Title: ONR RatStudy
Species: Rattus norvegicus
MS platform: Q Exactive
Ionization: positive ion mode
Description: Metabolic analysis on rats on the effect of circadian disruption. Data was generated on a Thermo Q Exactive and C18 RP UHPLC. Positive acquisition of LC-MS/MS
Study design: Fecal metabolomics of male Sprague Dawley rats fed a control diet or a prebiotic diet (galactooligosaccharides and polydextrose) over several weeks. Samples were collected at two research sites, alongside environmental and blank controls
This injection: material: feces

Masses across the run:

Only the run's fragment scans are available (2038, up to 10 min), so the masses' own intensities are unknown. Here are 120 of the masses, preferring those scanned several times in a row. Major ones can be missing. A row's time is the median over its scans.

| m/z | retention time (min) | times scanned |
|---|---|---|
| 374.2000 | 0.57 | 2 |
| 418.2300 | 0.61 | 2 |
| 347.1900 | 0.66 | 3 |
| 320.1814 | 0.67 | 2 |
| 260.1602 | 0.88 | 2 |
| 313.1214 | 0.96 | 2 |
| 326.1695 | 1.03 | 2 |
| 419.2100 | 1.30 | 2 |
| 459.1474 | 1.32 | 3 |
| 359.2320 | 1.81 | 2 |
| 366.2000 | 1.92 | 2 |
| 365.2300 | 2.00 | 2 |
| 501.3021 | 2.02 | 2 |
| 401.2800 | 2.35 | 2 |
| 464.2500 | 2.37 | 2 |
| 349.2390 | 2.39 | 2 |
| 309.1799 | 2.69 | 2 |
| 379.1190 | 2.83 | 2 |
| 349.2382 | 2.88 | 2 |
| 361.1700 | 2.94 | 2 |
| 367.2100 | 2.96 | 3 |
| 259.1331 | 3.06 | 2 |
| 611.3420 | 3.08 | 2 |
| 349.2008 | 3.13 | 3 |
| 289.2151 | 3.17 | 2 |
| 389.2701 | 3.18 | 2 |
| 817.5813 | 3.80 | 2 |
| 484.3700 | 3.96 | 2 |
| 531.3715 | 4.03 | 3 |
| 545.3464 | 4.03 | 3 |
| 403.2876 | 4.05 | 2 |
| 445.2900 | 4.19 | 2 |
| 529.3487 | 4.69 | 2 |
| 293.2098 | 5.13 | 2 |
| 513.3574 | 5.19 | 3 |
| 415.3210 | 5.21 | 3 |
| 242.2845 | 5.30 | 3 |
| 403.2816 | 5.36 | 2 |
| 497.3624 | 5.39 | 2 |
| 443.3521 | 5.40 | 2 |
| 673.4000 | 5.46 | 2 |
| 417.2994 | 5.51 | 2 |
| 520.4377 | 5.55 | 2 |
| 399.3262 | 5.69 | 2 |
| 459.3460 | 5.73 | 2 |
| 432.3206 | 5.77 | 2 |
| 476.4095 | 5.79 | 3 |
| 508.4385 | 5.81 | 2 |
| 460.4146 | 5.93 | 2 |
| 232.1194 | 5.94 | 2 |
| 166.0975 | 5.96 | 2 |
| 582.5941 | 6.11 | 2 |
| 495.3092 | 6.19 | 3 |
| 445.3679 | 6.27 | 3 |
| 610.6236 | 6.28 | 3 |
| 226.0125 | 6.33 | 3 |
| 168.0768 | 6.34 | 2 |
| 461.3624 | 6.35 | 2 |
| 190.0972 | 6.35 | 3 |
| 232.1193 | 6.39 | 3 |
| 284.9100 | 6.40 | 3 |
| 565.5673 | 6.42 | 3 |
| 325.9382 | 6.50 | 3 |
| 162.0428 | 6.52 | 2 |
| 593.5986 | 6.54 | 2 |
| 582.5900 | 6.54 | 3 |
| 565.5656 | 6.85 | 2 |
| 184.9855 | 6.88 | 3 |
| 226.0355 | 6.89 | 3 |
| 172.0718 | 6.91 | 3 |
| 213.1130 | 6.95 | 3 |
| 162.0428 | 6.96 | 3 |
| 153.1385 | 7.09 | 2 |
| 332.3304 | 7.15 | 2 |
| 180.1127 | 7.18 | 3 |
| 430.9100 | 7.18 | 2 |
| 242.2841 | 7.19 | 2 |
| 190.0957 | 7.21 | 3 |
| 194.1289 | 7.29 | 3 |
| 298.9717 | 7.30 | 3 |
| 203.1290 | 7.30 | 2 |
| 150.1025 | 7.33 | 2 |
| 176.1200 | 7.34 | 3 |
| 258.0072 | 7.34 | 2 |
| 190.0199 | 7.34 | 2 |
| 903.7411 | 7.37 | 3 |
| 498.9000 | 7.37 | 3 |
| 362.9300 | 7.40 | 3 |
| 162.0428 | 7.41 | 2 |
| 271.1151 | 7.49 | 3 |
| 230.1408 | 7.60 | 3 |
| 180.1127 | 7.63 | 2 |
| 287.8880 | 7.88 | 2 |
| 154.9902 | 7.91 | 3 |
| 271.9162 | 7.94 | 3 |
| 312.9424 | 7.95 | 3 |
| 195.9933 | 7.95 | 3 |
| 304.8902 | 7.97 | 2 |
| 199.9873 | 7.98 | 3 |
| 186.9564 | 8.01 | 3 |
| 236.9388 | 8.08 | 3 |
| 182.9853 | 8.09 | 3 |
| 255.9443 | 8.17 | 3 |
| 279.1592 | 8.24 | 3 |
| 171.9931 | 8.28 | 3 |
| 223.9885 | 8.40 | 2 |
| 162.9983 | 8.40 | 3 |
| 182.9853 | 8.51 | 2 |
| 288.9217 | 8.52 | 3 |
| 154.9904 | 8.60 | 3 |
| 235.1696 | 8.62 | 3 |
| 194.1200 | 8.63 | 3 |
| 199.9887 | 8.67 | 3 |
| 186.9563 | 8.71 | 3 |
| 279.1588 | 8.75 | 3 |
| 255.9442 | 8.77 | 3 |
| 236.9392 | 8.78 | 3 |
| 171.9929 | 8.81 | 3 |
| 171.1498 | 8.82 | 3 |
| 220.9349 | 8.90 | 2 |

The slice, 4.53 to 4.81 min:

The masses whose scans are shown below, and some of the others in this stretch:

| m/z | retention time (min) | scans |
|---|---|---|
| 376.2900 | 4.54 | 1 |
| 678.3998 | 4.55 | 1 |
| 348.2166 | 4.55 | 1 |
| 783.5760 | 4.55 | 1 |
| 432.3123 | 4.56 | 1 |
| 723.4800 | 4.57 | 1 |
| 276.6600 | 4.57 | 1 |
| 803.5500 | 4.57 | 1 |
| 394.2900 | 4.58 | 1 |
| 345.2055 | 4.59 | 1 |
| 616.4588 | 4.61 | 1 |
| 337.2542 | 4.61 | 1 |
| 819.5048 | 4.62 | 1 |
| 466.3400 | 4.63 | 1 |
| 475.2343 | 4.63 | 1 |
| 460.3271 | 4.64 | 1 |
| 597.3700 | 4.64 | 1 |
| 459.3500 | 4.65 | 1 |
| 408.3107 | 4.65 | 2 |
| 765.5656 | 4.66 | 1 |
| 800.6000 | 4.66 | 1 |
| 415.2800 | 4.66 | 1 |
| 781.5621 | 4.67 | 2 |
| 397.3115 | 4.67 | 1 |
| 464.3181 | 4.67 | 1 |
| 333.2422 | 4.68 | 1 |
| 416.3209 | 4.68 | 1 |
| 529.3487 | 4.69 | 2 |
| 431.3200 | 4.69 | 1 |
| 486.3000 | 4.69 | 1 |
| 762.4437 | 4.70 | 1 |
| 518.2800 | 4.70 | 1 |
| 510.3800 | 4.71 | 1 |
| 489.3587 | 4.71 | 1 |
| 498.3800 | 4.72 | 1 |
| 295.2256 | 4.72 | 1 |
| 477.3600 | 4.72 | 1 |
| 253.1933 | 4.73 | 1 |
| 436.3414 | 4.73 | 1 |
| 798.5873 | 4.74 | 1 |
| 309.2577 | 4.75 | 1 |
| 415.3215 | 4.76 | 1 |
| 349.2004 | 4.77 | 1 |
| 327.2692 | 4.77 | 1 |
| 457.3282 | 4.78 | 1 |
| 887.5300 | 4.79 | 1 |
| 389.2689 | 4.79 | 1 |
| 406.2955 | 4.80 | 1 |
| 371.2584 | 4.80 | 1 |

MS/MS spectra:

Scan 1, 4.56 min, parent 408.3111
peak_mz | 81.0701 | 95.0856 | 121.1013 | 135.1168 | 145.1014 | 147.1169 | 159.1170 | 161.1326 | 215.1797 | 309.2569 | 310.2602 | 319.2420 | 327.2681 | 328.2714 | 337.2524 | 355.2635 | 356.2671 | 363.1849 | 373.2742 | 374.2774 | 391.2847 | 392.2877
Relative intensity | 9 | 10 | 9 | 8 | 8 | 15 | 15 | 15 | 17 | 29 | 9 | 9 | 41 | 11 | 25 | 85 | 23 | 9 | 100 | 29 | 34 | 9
Tentatively 12-Ketolithocholic acid, CC(CCC(=O)O)C1CCC2C3CCC4CC(O)CCC4(C)C3CC(=O)C12C (C24H38O4, [M+NH4]+). Estimated probability 0.57. Likely class: Steroids and steroid derivatives.
Peaks:
- 391.2847: C24H39O4+
- 373.2742: C24H37O3+
- 355.2635: C24H35O2+
- 337.2524: C24H33O+
- 327.2681: C23H35O+
- 319.2420: C24H31+
- 309.2569: C23H33+
- 215.1797: C16H23+
- 161.1326: C12H17+
- 159.1170: C12H15+
- 147.1169: C11H15+
- 145.1014: C11H13+
- 135.1168: C10H15+
- 121.1013: C9H13+
- 95.0856: C7H11+
- 81.0701: C6H9+
Chance of each structure for C24H38O4 [M+NH4]+:
- 57% 12-Ketolithocholic acid, CC(CCC(=O)O)C1CCC2C3CCC4CC(O)CCC4(C)C3CC(=O)C12C
- 7% 7beta-Hydroxy-12-oxo-5beta-cholan-24-oic Acid, CC(CCC(=O)O)C1CCC2C3C(O)CC4CCCCC4(C)C3CC(=O)C12C
- 6% 3a,7k-chenodeoxy-cholic-acid, CC(CCC(=O)O)C1CCC2C3C(=O)CC4CC(O)CCC4(C)C3CCC12C
- 30% not listed

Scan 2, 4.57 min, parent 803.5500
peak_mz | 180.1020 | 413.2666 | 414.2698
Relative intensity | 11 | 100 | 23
Composition C48H76NaO8+; not identified further. Estimated probability 0.96.

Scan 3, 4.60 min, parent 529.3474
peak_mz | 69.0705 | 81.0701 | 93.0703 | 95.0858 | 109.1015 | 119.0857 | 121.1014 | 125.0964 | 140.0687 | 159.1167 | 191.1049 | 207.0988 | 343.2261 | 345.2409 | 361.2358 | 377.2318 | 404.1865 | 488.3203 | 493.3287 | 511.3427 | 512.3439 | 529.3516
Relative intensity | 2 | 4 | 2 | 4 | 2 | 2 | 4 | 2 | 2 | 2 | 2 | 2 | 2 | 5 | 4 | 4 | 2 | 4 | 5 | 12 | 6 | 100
C30H50NaO6+; most likely C30H50O6 as [M+Na]+. No structure assigned. A better scan would help confirm this. Estimated probability 0.87.
Peaks:
- 529.3516: precursor
- 511.3427: C30H48NaO5+
- 207.0988: C10H16NaO3+
- 191.1049: C10H16NaO2+
- 159.1167: C12H15+
- 125.0964: C8H13O+
- 121.1014: C9H13+
- 119.0857: C9H11+
- 109.1015: C8H13+
- 95.0858: C7H11+
- 93.0703: C7H9+
- 81.0701: C6H9+
- 69.0705: C5H9+

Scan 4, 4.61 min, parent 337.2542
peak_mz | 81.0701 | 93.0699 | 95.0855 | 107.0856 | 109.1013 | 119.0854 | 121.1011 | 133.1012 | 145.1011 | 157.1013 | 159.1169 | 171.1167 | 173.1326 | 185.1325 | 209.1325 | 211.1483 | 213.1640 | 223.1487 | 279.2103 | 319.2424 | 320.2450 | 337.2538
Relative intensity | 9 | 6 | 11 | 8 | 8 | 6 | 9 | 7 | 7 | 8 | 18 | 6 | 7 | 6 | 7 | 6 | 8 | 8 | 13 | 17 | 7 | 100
Best ion formula, uncertain: C24H33O+. A better scan would help confirm this. Estimated probability 0.72.
Peaks:
- 337.2538: precursor
- 319.2424: C24H31+
- 279.2103: C21H27+
- 223.1487: C17H19+
- 213.1640: C16H21+
- 211.1483: C16H19+
- 209.1325: C16H17+
- 185.1325: C14H17+
- 173.1326: C13H17+
- 171.1167: C13H15+
- 159.1169: C12H15+
- 157.1013: C12H13+
- 145.1011: C11H13+
- 133.1012: C10H13+
- 121.1011: C9H13+
- 119.0854: C9H11+
- 109.1013: C8H13+
- 107.0856: C8H11+
- 95.0855: C7H11+
- 93.0699: C7H9+
- 81.0701: C6H9+

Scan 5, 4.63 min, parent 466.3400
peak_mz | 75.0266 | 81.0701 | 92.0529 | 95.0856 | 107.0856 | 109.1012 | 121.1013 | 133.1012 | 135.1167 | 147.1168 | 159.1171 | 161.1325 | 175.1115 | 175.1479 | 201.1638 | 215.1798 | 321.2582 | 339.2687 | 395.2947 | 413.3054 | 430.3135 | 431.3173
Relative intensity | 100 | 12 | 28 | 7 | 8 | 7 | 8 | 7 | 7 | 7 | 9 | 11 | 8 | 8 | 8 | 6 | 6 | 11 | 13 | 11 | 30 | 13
Low-mass fragments fit 161.1325 C12H17+, 159.1171 C12H15+, 147.1168 C11H15+, 135.1167 C10H15+, 133.1012 C10H13+, 121.1013 C9H13+, 109.1012 C8H13+, 107.0856 C8H11+, 95.0856 C7H11+, 81.0701 C6H9+. No confident formula. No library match.

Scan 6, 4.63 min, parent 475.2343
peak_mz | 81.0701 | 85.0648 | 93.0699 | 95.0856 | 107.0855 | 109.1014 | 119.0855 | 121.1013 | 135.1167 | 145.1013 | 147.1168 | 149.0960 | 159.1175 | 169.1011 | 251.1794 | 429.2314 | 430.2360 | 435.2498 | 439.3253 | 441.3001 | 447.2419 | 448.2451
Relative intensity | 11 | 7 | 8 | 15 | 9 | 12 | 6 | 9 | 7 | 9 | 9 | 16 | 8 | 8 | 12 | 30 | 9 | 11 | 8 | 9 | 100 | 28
Low-mass fragments fit 169.1011 C13H13+, 159.1175 C12H15+, 147.1168 C11H15+, 145.1013 C11H13+, 135.1167 C10H15+, 121.1013 C9H13+, 119.0855 C9H11+, 109.1014 C8H13+, 107.0855 C8H11+, 95.0856 C7H11+, 93.0699 C7H9+, 81.0701 C6H9+. Tentative formulas, best first: C27H31N4O4+ 0.10. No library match.

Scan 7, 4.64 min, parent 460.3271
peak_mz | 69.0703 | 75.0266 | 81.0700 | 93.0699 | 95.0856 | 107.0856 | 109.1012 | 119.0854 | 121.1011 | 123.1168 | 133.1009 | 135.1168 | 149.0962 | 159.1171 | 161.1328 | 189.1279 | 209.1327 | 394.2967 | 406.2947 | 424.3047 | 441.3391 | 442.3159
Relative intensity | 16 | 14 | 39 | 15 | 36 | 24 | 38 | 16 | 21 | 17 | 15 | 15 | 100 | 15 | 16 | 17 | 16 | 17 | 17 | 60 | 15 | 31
Losses from the precursor: H2O to 442.3159, 2 H2O to 424.3047, 3 H2O to 406.2947. Tentative formulas, best first: C24H46NO7+ 0.87. The first would be C24H45NO7 as [M+H]+. If C24H46NO7+: assigned product ions: 442.3159 C24H44NO6+, 424.3047 C24H42NO5+, 406.2947 C24H40NO4+, 394.2967 C23H40NO4+, 209.1327 C16H17+, 189.1279 C13H17O+, 161.1328 C12H17+, 159.1171 C12H15+, 149.0962 C10H13O+, 135.1168 C10H15+, 133.1009 C10H13+, 123.1168 C9H15+, 121.1011 C9H13+, 119.0854 C9H11+, 109.1012 C8H13+, 107.0856 C8H11+, 95.0856 C7H11+, 93.0699 C7H9+, 81.0700 C6H9+, 69.0703 C5H9+. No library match.

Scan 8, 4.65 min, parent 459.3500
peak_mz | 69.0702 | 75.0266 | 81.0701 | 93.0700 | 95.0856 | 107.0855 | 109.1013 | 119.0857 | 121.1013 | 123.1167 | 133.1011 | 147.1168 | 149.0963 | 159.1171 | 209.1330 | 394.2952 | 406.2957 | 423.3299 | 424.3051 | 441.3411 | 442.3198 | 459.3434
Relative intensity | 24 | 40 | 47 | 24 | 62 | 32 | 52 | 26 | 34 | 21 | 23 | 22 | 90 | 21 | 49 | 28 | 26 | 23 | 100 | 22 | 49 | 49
Best ion formula, uncertain: C29H47O4+. A better scan would help confirm this. Estimated probability 0.72.
Peaks:
- 459.3434: precursor
- 209.1330: C16H17+
- 159.1171: C12H15+
- 149.0963: C10H13O+
- 147.1168: C11H15+
- 133.1011: C10H13+
- 123.1167: C9H15+
- 121.1013: C9H13+
- 119.0857: C9H11+
- 109.1013: C8H13+
- 107.0855: C8H11+
- 95.0856: C7H11+
- 93.0700: C7H9+
- 81.0701: C6H9+
- 69.0702: C5H9+

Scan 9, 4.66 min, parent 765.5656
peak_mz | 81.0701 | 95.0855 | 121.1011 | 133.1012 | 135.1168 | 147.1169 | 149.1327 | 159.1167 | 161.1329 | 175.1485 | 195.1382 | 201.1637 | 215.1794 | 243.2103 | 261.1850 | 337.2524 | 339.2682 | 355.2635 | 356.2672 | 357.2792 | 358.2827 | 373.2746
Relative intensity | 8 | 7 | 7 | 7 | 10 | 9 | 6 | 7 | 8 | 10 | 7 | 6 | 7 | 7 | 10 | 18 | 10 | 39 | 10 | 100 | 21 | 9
Tentatively CC(CCC(=O)OC1CCC2(C)C(C1)CC(O)C1C2CCC2(C)C(C(C)CCC(=O)O)CCC12)C1CCC2C3C(=O)CC4CC(O)CCC4(C)C3CCC12C or a related isomer (C48H76O7, [M+H]+). Estimated probability 0.51. Likely class: Steroids and steroid derivatives. A better scan would help confirm this.
Peaks:
- 373.2746: C24H37O3+
- 357.2792: C24H37O2+
- 355.2635: C24H35O2+
- 339.2682: C24H35O+
- 337.2524: C24H33O+
- 261.1850: C17H25O2+
- 243.2103: C18H27+
- 215.1794: C16H23+
- 201.1637: C15H21+
- 195.1382: C12H19O2+
- 175.1485: C13H19+
- 161.1329: C12H17+
- 159.1167: C12H15+
- 149.1327: C11H17+
- 147.1169: C11H15+
- 135.1168: C10H15+
- 133.1012: C10H13+
- 121.1011: C9H13+
- 95.0855: C7H11+
- 81.0701: C6H9+
Chance of each structure:
- 22% CC(CCC(=O)OC1CCC2(C)C(C1)CC(O)C1C2CCC2(C)C(C(C)CCC(=O)O)CCC12)C1CCC2C3C(=O)CC4CC(O)CCC4(C)C3CCC12C as [M+H]+
- 7% CC(CCC(=O)O)C1CCC2C3C(O)CC4CC(OC(=O)CCC(C)C5CCC6C7C(O)CC8CC(O)CCC8(C)C7CC(O)C56C)CCC4(C)C3CCC12C as [M+H-H2O]+
- 4% CC(CCC(=O)OC1CCC2(C)C(CCC3C2CC(O)C2(C)C(C(C)CCC(=O)O)CCC32)C1)C1CCC2C3CCC4CC(O)CCC4(C)C3CC(=O)C12C as [M+H]+
- 67% not listed

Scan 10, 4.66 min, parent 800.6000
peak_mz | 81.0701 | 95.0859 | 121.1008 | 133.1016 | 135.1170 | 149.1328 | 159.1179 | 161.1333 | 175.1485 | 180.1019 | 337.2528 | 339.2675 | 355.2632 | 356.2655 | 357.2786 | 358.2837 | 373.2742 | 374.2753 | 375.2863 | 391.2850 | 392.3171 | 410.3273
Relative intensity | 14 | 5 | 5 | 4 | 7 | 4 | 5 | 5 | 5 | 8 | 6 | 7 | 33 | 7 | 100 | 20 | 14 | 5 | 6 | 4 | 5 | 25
Best ion formula, uncertain: C48H82NO8+. Estimated probability 0.77. Likely class: Steroids and steroid derivatives. A better scan would help confirm this.
Peaks:
- 410.3273: C24H44NO4+
- 392.3171: C24H42NO3+
- 391.2850: C24H39O4+
- 373.2742: C24H37O3+
- 357.2786: C24H37O2+
- 355.2632: C24H35O2+
- 339.2675: C24H35O+
- 337.2528: C24H33O+
- 180.1019: C10H14NO2+
- 175.1485: C13H19+
- 161.1333: C12H17+
- 159.1179: C12H15+
- 149.1328: C11H17+
- 135.1170: C10H15+
- 133.1016: C10H13+
- 121.1008: C9H13+
- 95.0859: C7H11+
- 81.0701: C6H9+

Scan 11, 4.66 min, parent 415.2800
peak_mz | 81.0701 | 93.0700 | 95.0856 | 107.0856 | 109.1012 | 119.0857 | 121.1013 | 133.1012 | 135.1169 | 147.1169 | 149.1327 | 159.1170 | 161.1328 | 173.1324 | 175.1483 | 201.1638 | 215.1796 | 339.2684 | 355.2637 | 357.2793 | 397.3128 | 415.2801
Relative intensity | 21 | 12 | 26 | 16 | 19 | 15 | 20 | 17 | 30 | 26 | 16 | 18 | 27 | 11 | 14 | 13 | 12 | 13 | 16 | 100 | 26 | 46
Likely ChenoDeoxyCholic acid, CC(CCC(=O)O)C1CCC2C3C(O)CC4CC(O)CCC4(C)C3CCC12C or a close isomer (C24H40O4, [M+Na]+). Estimated probability 0.85. Likely class: Steroids and steroid derivatives.
Peaks:
- 415.2801: precursor
- 357.2793: C24H37O2+
- 355.2637: C24H35O2+
- 339.2684: C24H35O+
- 215.1796: C16H23+
- 201.1638: C15H21+
- 175.1483: C13H19+
- 173.1324: C13H17+
- 161.1328: C12H17+
- 159.1170: C12H15+
- 149.1327: C11H17+
- 147.1169: C11H15+
- 135.1169: C10H15+
- 133.1012: C10H13+
- 121.1013: C9H13+
- 119.0857: C9H11+
- 109.1012: C8H13+
- 107.0856: C8H11+
- 95.0856: C7H11+
- 93.0700: C7H9+
- 81.0701: C6H9+

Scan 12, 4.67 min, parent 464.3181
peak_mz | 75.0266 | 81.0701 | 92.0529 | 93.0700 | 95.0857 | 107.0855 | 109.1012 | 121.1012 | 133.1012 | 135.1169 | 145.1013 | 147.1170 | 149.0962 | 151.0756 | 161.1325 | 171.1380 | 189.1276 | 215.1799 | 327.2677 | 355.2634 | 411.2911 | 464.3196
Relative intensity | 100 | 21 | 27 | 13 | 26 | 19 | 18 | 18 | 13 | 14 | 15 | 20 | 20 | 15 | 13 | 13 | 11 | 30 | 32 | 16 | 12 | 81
Best ion formula, uncertain: C27H46NO3S+. Estimated probability 0.72.
Peaks:
- 464.3196: precursor
- 411.2911: C24H43O3S+
- 355.2634: C24H35O2+
- 327.2677: C23H35O+
- 215.1799: C16H23+
- 189.1276: C13H17O+
- 171.1380: C10H19O2+
- 161.1325: C12H17+
- 151.0756: C9H11O2+
- 149.0962: C10H13O+
- 147.1170: C11H15+
- 145.1013: C11H13+
- 135.1169: C10H15+
- 133.1012: C10H13+
- 121.1012: C9H13+
- 109.1012: C8H13+
- 107.0855: C8H11+
- 95.0857: C7H11+
- 93.0700: C7H9+
- 92.0529: C3H10NS+
- 81.0701: C6H9+
- 75.0266: C3H7S+
Chance of each structure for C27H45NO3S [M+H]+:
- 12% CSCCNC(=O)CCC(C)C1CCC2C3CCC4CC(O)CCC4(C)C3CC(=O)C12C (in silico)
- 88% not listed

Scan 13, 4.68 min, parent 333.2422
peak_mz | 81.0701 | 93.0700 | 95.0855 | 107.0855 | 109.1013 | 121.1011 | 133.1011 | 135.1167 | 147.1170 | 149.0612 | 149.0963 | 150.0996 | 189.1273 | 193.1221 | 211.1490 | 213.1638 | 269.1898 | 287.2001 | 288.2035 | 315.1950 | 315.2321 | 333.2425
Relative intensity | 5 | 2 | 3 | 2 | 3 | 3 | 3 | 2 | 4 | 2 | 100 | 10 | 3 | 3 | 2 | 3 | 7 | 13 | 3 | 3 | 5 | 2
Composition C21H33O3+; not identified further. Estimated probability 0.99.
Peaks:
- 333.2425: precursor
- 315.2321: C21H31O2+
- 287.2001: C19H27O2+
- 269.1898: C19H25O+
- 149.0963: C10H13O+
- 81.0701: C6H9+

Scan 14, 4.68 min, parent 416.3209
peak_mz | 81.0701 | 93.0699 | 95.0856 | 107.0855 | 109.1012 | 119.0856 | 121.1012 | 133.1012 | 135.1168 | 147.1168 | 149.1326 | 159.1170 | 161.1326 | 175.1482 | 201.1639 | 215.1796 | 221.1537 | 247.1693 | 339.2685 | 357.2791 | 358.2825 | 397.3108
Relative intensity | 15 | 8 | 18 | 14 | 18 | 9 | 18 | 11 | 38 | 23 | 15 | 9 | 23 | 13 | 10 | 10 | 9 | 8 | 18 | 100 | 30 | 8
Low-mass fragments fit 161.1326 C12H17+, 159.1170 C12H15+, 149.1326 C11H17+, 147.1168 C11H15+, 135.1168 C10H15+, 133.1012 C10H13+, 121.1012 C9H13+, 119.0856 C9H11+, 109.1012 C8H13+, 107.0855 C8H11+, 95.0856 C7H11+, 93.0699 C7H9+, 81.0701 C6H9+. No confident formula. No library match.

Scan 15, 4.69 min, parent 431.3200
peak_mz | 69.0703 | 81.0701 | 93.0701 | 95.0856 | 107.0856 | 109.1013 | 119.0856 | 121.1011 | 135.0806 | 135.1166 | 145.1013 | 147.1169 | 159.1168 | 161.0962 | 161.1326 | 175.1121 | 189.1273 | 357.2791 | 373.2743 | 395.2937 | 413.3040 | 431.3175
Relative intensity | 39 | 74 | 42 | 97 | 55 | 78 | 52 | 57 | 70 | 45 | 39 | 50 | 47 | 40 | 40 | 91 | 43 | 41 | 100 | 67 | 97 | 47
Low-mass fragments fit 161.1326 C12H17+, 159.1168 C12H15+, 147.1169 C11H15+, 145.1013 C11H13+, 135.1166 C10H15+, 121.1011 C9H13+, 119.0856 C9H11+, 109.1013 C8H13+, 107.0856 C8H11+, 95.0856 C7H11+, 93.0701 C7H9+, 81.0701 C6H9+, 69.0703 C5H9+. No confident formula. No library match.

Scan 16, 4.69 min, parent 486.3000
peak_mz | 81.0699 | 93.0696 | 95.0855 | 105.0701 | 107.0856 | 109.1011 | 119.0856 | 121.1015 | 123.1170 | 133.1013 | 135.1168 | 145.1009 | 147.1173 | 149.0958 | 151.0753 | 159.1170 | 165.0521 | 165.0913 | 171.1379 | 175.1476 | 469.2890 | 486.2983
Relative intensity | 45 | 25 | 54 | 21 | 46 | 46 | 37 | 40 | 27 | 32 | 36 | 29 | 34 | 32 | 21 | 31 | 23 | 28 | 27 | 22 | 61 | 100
Best ion formula, uncertain: C27H45NNaO3S+. This ion alone may not settle the call. Estimated probability 0.67.
Peaks:
- 486.2983: precursor
- 175.1476: C13H19+
- 171.1379: C10H19O2+
- 165.0913: C10H13O2+
- 165.0521: C7H10NaO3+
- 159.1170: C12H15+
- 151.0753: C9H11O2+
- 149.0958: C10H13O+
- 147.1173: C11H15+
- 145.1009: C11H13+
- 135.1168: C10H15+
- 133.1013: C10H13+
- 123.1170: C9H15+
- 121.1015: C9H13+
- 119.0856: C9H11+
- 109.1011: C8H13+
- 107.0856: C8H11+
- 105.0701: C8H9+
- 95.0855: C7H11+
- 93.0696: C7H9+
- 81.0699: C6H9+

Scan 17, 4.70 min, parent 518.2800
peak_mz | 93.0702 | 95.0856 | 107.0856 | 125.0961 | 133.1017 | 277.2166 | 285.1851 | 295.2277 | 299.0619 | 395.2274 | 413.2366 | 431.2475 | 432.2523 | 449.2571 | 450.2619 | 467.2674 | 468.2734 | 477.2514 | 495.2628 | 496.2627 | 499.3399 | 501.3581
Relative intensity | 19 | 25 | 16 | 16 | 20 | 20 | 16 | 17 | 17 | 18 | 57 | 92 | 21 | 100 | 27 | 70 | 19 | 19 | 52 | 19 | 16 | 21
Low-mass fragments fit 133.1017 C10H13+, 107.0856 C8H11+, 95.0856 C7H11+, 93.0702 C7H9+. No confident formula. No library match.

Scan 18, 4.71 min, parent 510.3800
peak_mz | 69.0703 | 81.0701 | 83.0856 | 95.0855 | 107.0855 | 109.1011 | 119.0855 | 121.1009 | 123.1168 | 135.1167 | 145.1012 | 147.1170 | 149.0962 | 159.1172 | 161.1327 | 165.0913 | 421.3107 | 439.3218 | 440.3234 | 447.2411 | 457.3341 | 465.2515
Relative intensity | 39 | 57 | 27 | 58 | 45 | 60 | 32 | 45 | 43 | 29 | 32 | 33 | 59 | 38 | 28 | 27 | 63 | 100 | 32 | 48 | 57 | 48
C29H52NO6+; most likely C29H48O6 as [M+NH4]+. No structure assigned. Estimated probability 0.92.
Peaks:
- 457.3341: C29H45O4+
- 439.3218: C29H43O3+
- 421.3107: C29H41O2+
- 165.0913: C10H13O2+
- 161.1327: C12H17+
- 159.1172: C12H15+
- 149.0962: C10H13O+
- 147.1170: C11H15+
- 145.1012: C11H13+
- 135.1167: C10H15+
- 123.1168: C9H15+
- 121.1009: C9H13+
- 119.0855: C9H11+
- 109.1011: C8H13+
- 107.0855: C8H11+
- 95.0855: C7H11+
- 83.0856: C6H11+
- 81.0701: C6H9+
- 69.0703: C5H9+

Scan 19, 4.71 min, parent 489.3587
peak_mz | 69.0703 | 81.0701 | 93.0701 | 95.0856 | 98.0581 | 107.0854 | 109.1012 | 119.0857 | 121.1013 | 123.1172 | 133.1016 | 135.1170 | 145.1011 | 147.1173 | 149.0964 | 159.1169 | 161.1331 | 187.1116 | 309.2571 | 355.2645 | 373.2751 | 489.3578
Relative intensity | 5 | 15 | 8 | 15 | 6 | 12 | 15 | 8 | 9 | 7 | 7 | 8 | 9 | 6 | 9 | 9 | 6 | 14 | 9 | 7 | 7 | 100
Low-mass fragments fit 161.1331 C12H17+, 159.1169 C12H15+, 149.0964 C10H13O+, 147.1173 C11H15+, 145.1011 C11H13+, 135.1170 C10H15+, 133.1016 C10H13+, 123.1172 C9H15+, 121.1013 C9H13+, 119.0857 C9H11+, 109.1012 C8H13+, 107.0854 C8H11+, 95.0856 C7H11+, 93.0701 C7H9+, 81.0701 C6H9+, 69.0703 C5H9+. No confident formula. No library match.

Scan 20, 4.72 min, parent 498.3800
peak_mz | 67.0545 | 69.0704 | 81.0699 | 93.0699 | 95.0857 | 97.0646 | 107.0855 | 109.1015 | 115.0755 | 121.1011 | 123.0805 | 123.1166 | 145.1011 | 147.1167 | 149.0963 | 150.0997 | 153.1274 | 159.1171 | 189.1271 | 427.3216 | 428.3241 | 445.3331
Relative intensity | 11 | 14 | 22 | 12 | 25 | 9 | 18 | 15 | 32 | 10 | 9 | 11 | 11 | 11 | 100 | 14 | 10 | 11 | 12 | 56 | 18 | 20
Tentatively Brassinolide, CC(C)C(C)C(O)C(O)C(C)C1CCC2C3COC(=O)C4CC(O)C(O)CC4(C)C3CCC12C or a related isomer (C28H48O6, [M+NH4]+). Estimated probability 0.60.
Peaks:
- 445.3331: C28H45O4+
- 427.3216: C28H43O3+
- 189.1271: C13H17O+
- 159.1171: C12H15+
- 153.1274: C10H17O+
- 149.0963: C10H13O+
- 147.1167: C11H15+
- 145.1011: C11H13+
- 123.1166: C9H15+
- 123.0805: C8H11O+
- 121.1011: C9H13+
- 115.0755: C6H11O2+
- 109.1015: C8H13+
- 107.0855: C8H11+
- 97.0646: C6H9O+
- 95.0857: C7H11+
- 93.0699: C7H9+
- 81.0699: C6H9+
- 69.0704: C5H9+
- 67.0545: C5H7+
Chance of each structure for C28H48O6 [M+NH4]+:
- 35% Brassinolide, CC(C)C(C)C(O)C(O)C(C)C1CCC2C3COC(=O)C4CC(O)C(O)CC4(C)C3CCC12C
- 65% not listed

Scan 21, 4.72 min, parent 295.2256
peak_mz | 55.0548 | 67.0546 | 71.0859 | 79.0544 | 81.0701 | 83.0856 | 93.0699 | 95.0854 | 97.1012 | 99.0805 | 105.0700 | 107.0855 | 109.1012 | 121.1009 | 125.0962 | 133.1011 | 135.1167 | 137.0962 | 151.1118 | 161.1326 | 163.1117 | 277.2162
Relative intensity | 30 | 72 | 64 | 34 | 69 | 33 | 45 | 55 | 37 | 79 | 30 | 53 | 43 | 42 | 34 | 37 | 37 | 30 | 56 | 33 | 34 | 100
Composition C18H31O3+; not identified further. Estimated probability 1.00.
Peaks:
- 277.2162: C18H29O2+
- 163.1117: C11H15O+
- 161.1326: C12H17+
- 151.1118: C10H15O+
- 137.0962: C9H13O+
- 135.1167: C10H15+
- 133.1011: C10H13+
- 125.0962: C8H13O+
- 121.1009: C9H13+
- 109.1012: C8H13+
- 107.0855: C8H11+
- 105.0700: C8H9+
- 99.0805: C6H11O+
- 97.1012: C7H13+
- 95.0854: C7H11+
- 93.0699: C7H9+
- 83.0856: C6H11+
- 81.0701: C6H9+
- 79.0544: C6H7+
- 71.0859: C5H11+
- 67.0546: C5H7+
- 55.0548: C4H7+

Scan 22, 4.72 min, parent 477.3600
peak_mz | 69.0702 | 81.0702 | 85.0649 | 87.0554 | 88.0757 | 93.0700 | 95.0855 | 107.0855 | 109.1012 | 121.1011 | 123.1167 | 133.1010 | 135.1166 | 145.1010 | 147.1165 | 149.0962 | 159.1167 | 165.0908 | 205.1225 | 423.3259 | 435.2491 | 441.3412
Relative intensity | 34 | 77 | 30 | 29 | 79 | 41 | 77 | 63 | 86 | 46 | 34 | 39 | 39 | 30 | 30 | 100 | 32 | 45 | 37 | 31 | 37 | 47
Low-mass fragments fit 159.1167 C12H15+, 147.1165 C11H15+, 145.1010 C11H13+, 135.1166 C10H15+, 133.1010 C10H13+, 123.1167 C9H15+, 121.1011 C9H13+, 109.1012 C8H13+, 107.0855 C8H11+, 95.0855 C7H11+, 93.0700 C7H9+, 88.0757 C4H10NO+, 87.0554 C3H7N2O+, 81.0702 C6H9+, 69.0702 C5H9+. Tentative formulas, best first: C28H50N2O2P+ 0.12. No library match.

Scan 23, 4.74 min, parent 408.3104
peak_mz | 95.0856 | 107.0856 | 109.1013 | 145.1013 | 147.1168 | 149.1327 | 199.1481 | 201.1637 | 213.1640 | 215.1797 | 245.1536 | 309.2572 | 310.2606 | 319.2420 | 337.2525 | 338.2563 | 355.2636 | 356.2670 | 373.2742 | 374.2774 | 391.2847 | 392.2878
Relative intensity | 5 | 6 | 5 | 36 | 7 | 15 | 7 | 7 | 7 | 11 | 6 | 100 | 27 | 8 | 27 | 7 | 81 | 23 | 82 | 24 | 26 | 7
Tentative: 12-Ketolithocholic acid (C24H38O4, [M+NH4]+), CC(CCC(=O)O)C1CCC2C3CCC4CC(O)CCC4(C)C3CC(=O)C12C, or a close isomer.
Peaks:
- 391.2847: C24H39O4+
- 373.2742: C24H37O3+
- 355.2636: C24H35O2+
- 337.2525: C24H33O+
- 309.2572: C23H33+
- 215.1797: C16H23+
- 213.1640: C16H21+
- 201.1637: C15H21+
- 199.1481: C15H19+
- 149.1327: C11H17+
- 147.1168: C11H15+
- 145.1013: C11H13+
- 109.1013: C8H13+
- 107.0856: C8H11+
- 95.0856: C7H11+

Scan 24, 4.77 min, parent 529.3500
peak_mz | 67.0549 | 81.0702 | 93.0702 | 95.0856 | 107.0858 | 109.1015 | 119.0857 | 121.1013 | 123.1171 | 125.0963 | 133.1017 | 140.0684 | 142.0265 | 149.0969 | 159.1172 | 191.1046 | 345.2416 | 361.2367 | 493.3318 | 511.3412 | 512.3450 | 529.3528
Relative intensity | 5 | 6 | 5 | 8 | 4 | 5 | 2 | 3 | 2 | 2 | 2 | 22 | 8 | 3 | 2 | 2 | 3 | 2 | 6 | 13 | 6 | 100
C30H50NaO6+; most likely C30H50O6 as [M+Na]+. No structure assigned. Estimated probability 0.87.
Peaks:
- 529.3528: precursor
- 512.3450: C30H49NaO5+•
- 511.3412: C30H48NaO5+
- 191.1046: C10H16NaO2+
- 159.1172: C12H15+
- 149.0969: C10H13O+
- 142.0265: C6H6O4+•
- 133.1017: C10H13+
- 125.0963: C8H13O+
- 123.1171: C9H15+
- 121.1013: C9H13+
- 119.0857: C9H11+
- 109.1015: C8H13+
- 107.0858: C8H11+
- 95.0856: C7H11+
- 93.0702: C7H9+
- 81.0702: C6H9+
- 67.0549: C5H7+

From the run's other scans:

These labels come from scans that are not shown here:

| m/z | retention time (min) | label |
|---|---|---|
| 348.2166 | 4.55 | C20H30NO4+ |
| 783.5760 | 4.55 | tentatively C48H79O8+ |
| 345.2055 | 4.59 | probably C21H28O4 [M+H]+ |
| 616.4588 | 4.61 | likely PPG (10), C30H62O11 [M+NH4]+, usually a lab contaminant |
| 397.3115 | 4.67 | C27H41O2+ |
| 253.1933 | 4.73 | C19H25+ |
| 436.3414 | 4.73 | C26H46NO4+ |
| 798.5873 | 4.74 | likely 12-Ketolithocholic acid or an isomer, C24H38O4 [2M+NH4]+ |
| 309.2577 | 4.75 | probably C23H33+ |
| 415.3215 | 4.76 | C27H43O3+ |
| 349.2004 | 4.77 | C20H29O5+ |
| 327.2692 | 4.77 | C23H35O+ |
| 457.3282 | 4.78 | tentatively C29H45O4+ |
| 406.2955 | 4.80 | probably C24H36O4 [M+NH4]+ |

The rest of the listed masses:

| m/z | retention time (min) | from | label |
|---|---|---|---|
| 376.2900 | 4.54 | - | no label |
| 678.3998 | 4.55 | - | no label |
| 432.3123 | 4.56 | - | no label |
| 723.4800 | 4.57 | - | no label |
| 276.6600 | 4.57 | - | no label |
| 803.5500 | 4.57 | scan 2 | C48H76NaO8+ |
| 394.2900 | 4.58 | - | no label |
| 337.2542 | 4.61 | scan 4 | tentatively C24H33O+ |
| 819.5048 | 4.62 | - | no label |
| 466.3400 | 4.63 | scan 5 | no label |
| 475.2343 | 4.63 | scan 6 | no label |
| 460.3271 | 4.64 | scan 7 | no label |
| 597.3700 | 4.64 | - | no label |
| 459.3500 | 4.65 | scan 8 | tentatively C29H47O4+ |
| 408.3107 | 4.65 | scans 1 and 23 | tentatively 12-Ketolithocholic acid, C24H38O4 [M+NH4]+ |
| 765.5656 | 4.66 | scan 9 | tentatively CC(CCC(=O)OC1CCC2(C)C(C1)CC(O)C1C2CCC2(C)C(C(C)CCC(=O)O)CCC12)C1CCC2C3C(=O)CC4CC(O)CCC4(C)C3CCC12C or an isomer, C48H76O7 [M+H]+ |
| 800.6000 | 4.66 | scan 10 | tentatively C48H82NO8+ |
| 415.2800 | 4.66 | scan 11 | likely ChenoDeoxyCholic acid or an isomer, C24H40O4 [M+Na]+ |
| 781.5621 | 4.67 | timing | probably [2M+H]+ of the molecule that gives 798.5873 (likely 12-Ketolithocholic acid or an isomer) |
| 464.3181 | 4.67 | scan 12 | tentatively C27H46NO3S+ |
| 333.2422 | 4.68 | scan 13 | C21H33O3+ |
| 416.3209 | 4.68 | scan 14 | no label |
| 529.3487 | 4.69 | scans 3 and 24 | probably C30H50O6 [M+Na]+ |
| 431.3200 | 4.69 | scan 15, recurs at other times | no label (perhaps background, or a peak's tail) |
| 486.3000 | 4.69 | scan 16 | tentatively C27H45NNaO3S+ |
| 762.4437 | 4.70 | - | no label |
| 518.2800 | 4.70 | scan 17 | no label |
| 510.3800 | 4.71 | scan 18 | probably C29H48O6 [M+NH4]+ |
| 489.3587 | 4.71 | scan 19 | no label |
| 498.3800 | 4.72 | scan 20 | tentatively Brassinolide or an isomer, C28H48O6 [M+NH4]+ |
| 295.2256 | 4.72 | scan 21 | C18H31O3+ |
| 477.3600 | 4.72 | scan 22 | no label |
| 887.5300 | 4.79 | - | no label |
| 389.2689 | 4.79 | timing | probably [M+H]+ of the molecule that gives 406.2955 (C24H36O4) |
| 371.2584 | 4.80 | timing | probably [M+H-H2O]+ of the molecule that gives 406.2955 (C24H36O4) |

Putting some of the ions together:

- At 4.74 min, 2 masses probably come from one molecule, likely 12-Ketolithocholic acid or an isomer (C24H38O4): 798.5873 [2M+NH4]+ and 781.5621 [2M+H]+.
- At 4.80 min, 3 masses probably come from one molecule, C24H36O4: 406.2955 [M+NH4]+, 389.2689 [M+H]+ and 371.2584 [M+H-H2O]+.